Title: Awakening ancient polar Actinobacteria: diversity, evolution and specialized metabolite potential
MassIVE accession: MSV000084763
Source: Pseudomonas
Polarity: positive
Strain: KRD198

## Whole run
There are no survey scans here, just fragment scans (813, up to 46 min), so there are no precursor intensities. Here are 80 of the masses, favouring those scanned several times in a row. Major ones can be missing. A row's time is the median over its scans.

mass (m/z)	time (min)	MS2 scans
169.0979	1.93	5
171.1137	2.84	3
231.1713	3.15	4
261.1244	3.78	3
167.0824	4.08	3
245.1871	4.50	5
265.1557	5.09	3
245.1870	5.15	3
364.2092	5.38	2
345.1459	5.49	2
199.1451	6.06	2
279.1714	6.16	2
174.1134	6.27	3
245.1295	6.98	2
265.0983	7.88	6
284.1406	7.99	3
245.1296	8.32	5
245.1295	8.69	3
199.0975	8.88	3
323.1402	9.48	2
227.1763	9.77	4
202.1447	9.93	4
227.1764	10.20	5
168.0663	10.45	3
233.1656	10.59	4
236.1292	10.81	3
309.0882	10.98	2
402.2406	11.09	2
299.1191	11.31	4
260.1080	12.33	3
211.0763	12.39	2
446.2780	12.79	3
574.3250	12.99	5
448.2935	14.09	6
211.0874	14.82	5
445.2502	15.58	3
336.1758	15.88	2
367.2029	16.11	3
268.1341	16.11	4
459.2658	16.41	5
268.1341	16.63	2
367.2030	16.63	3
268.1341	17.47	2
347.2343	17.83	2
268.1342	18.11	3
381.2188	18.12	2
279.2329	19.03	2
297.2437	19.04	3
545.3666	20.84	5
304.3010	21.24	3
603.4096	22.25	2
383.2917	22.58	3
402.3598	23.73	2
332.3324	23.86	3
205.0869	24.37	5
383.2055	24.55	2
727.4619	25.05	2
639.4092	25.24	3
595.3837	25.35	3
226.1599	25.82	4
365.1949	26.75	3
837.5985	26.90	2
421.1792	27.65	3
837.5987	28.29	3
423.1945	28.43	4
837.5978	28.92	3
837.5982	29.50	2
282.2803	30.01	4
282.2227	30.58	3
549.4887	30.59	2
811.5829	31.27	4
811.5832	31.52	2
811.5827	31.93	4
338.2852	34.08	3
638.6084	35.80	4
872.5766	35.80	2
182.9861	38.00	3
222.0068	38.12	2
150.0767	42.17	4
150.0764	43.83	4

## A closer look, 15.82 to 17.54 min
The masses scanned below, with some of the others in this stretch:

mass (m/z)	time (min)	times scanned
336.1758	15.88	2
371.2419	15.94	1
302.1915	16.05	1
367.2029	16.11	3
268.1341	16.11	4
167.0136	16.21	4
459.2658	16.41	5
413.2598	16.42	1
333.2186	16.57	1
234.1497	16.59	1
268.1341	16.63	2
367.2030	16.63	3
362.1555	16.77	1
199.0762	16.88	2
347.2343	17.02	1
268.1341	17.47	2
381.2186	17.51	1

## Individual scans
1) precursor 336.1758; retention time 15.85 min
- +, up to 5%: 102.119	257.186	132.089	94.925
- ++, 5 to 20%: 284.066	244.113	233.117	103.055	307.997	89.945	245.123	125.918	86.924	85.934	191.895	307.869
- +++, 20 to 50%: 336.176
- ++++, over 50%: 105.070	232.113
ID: Candidate ion formulas, none certain: C25H22N+ 0.57. Under C25H22N+: peaks explained: 244.113 C18H14N+, 232.113 C17H14N+, 105.070 C8H9+. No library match.

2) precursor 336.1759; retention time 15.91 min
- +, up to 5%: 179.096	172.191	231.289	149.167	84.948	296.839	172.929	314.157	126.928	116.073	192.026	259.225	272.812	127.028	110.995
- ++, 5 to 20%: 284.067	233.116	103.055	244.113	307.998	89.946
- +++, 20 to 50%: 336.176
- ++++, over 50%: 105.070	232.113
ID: Fragments with one fitting formula: 105.070 C8H9+, 103.055 C8H7+. Candidate ion formulas, none certain: C25H22N+ 0.41. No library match.

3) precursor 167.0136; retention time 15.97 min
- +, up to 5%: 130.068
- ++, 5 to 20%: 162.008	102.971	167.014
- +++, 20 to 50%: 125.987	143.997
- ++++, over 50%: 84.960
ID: Likely inorganic or metal-containing ion. (p = 0.80)

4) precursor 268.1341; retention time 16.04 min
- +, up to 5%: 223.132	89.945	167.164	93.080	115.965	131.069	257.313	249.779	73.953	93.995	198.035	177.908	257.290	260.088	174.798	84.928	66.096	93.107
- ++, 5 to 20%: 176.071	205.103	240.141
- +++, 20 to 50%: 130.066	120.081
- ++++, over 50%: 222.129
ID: Neutral losses: CH2O2 to 222.129. Composition C17H18NO2+; not identified further. This scan alone may not settle the call. (p = 0.93)

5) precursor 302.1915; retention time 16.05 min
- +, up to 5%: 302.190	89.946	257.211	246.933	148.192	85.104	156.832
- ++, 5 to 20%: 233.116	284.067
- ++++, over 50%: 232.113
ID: Candidate ion formulas, none certain: C22H24N+ 0.52. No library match.

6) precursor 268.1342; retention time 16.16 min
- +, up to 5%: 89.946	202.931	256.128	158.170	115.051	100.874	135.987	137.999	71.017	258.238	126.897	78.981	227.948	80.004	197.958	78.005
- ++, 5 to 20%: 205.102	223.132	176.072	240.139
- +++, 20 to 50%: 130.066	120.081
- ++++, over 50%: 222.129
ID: Neutral losses: CH2O2 to 222.129. Peaks explained: 222.129 C16H16N+, 205.102 C16H13+, 130.066 C9H8N+, 120.081 C8H10N+. Likely formula C17H17NO2 ([M+H]+, ion C17H18NO2+). (p = 0.74).
Ranked candidates for C17H17NO2 [M+H]+:
17% 2-(1,3-dihydroisoindol-2-yl)-3-phenylpropanoic acid, O=C(O)C(Cc1ccccc1)N1Cc2ccccc2C1
6% 1-benzyl-1,2,3,4-tetrahydroisoquinoline-3-carboxylic acid, O=C(O)C1Cc2ccccc2C(Cc2ccccc2)N1
3% O=C(O)C(Cc1ccccc1)NC=Cc1ccccc1 (in silico)
74% not listed

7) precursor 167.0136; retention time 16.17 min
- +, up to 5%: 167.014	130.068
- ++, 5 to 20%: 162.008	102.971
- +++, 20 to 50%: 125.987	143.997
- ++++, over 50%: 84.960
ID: Likely inorganic or metal-containing ion. (p = 0.80)

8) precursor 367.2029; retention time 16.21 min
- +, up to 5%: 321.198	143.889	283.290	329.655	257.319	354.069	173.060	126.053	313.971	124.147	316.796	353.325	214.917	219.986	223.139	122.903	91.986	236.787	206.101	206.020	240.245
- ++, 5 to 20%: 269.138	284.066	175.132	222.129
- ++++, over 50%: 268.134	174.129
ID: Candidate ion formulas, none certain: C22H27N2O3+ 0.85. The first would be C22H26N2O3 as [M+H]+. Under C22H27N2O3+: assigned product ions: 268.134 C17H18NO2+, 222.129 C16H16N+, 174.129 C12H16N+. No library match.

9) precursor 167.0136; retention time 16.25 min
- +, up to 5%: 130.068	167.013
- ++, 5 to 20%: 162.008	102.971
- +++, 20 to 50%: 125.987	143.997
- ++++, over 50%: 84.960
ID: Likely inorganic or metal-containing ion. (p = 0.80)

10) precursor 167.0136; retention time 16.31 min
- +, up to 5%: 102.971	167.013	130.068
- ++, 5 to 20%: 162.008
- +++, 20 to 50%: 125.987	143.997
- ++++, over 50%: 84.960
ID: Likely inorganic or metal-containing ion. (p = 0.80)

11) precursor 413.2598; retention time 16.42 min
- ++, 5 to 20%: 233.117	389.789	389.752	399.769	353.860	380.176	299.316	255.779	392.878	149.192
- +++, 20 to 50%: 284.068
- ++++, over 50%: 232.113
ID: Best ion formula, uncertain: C28H33N2O+. (p = 0.53).
Ranked candidates for C28H32N2O [M+H]+:
10% Cc1cc(C)cc(-c2[nH]c3ccccc3c2CCNCCCCc2ccc(O)cc2)c1
3% Cc1cccc(-c2[nH]c3ccccc3c2CCNCCCCc2ccc(O)cc2)c1C
3% Cc1ccc(C)c(-c2[nH]c3ccccc3c2CCNCCCCc2ccc(O)cc2)c1
84% not listed

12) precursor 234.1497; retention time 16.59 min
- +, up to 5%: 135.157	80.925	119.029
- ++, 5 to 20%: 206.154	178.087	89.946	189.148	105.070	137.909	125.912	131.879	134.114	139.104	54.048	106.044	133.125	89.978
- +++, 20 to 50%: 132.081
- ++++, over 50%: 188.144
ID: Neutral losses: CO to 206.154, CH2O2 to 188.144, C4H8 to 178.087. Composition C14H20NO2+; not identified further. This scan alone may not settle the call. (p = 0.97)

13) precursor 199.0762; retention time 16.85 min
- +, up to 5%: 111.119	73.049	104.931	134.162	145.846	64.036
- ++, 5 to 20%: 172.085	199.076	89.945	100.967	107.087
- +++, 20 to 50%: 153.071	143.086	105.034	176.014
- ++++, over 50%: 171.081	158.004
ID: Likely formula C13H10O2 ([M+H]+, ion C13H11O2+). (p = 0.96).
Ranked candidates for C13H10O2 [M+H]+:
19% 3-(2-Furanyl)-2-phenyl-2-propenal, O=CC(=Cc1ccco1)c1ccccc1
7% 3-phenoxybenzaldehyde, O=Cc1cccc(Oc2ccccc2)c1
74% not listed

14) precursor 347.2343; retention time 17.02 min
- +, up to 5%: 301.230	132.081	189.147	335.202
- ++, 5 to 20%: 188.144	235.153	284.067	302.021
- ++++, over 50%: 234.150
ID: Fragments: 234.150 C14H20NO2+, 188.144 C13H18N+. Likely formula C20H30N2O3 ([M+H]+, ion C20H31N2O3+). (p = 0.96). Class: Carboxylic acids and derivatives.
Ranked candidates for C20H30N2O3 [M+H]+:
11% CC(C)CC(NC(Cc1ccccc1)C(=O)N1CCCCC1)C(=O)O (in silico)
89% not listed

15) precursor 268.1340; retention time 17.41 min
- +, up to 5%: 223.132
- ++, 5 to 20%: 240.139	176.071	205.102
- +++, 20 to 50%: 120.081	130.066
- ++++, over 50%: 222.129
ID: Fragment formulas: 240.139 C16H18NO+, 222.129 C16H16N+, 130.066 C9H8N+, 120.081 C8H10N+. Likely formula C17H17NO2 ([M+H]+, ion C17H18NO2+). (p = 0.76).
Ranked candidates for C17H17NO2 [M+H]+:
17% 2-(1,3-dihydroisoindol-2-yl)-3-phenylpropanoic acid, O=C(O)C(Cc1ccccc1)N1Cc2ccccc2C1
6% 1-benzyl-1,2,3,4-tetrahydroisoquinoline-3-carboxylic acid, O=C(O)C1Cc2ccccc2C(Cc2ccccc2)N1
3% O=C(O)C(Cc1ccccc1)NC=Cc1ccccc1 (in silico)
74% not listed

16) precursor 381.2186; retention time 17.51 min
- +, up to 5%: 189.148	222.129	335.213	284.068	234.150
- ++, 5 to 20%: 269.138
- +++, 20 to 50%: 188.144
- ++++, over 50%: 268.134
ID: Assigned product ions: 268.134 C17H18NO2+, 188.144 C13H18N+. Likely formula C23H28N2O3 ([M+H]+, ion C23H29N2O3+). (p = 0.93) Class: Carboxylic acids and derivatives.

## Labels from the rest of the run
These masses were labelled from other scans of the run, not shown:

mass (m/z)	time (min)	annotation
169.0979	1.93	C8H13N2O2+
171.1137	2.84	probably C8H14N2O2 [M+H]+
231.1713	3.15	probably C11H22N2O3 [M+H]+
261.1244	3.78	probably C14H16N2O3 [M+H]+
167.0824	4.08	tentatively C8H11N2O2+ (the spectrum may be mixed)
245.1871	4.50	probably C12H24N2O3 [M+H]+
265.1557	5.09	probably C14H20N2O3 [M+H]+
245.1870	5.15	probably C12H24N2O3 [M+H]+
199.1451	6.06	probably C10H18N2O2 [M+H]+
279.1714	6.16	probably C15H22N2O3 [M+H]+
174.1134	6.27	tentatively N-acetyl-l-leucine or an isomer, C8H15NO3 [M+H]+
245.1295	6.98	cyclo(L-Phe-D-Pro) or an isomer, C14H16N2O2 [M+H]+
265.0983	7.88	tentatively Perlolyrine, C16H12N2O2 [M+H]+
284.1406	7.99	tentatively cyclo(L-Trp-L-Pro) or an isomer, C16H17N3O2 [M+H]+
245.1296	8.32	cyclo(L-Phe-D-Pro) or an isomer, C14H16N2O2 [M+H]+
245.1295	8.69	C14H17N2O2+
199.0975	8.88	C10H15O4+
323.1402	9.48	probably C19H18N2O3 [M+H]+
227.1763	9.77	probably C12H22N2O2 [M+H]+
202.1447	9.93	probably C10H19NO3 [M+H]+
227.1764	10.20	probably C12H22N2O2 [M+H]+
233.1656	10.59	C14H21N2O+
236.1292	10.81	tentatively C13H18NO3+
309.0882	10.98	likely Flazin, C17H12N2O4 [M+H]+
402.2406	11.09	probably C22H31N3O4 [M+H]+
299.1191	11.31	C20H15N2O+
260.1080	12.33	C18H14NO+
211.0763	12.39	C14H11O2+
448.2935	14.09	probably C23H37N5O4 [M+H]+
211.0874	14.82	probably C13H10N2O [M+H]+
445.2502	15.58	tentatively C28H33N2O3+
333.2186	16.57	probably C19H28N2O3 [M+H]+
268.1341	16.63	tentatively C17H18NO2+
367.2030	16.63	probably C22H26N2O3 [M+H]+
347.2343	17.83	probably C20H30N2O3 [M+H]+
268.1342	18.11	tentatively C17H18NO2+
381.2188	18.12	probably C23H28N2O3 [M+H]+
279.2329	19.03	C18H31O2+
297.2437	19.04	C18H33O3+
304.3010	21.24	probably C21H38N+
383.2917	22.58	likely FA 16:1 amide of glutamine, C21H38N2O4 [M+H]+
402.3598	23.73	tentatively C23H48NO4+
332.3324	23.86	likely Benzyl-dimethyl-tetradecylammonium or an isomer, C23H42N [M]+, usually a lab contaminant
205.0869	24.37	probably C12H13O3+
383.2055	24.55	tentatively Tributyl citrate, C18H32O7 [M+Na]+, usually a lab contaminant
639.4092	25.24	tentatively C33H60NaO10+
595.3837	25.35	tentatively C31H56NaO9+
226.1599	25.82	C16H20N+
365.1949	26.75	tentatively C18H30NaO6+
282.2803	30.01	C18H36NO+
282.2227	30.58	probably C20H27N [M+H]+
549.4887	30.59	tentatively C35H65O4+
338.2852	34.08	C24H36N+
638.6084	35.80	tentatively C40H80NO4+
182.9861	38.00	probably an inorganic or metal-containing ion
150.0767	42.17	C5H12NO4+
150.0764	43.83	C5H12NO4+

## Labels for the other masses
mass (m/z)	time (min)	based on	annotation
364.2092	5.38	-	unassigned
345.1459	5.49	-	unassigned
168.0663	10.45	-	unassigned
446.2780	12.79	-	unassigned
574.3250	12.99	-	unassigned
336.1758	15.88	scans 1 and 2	unassigned
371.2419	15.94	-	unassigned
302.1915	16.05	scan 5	unassigned
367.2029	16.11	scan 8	unassigned
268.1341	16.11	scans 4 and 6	probably C17H17NO2 [M+H]+
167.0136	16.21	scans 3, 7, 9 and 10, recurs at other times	probably an inorganic or metal-containing ion (perhaps background, or a peak's tail)
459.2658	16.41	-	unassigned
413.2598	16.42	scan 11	tentatively C28H33N2O+
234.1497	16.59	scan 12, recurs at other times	probably C14H20NO2+ (perhaps background, or a peak's tail)
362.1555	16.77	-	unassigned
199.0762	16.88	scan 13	probably C13H10O2 [M+H]+
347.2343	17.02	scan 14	probably C20H30N2O3 [M+H]+
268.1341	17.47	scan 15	probably C17H17NO2 [M+H]+
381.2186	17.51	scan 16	probably C23H28N2O3 [M+H]+
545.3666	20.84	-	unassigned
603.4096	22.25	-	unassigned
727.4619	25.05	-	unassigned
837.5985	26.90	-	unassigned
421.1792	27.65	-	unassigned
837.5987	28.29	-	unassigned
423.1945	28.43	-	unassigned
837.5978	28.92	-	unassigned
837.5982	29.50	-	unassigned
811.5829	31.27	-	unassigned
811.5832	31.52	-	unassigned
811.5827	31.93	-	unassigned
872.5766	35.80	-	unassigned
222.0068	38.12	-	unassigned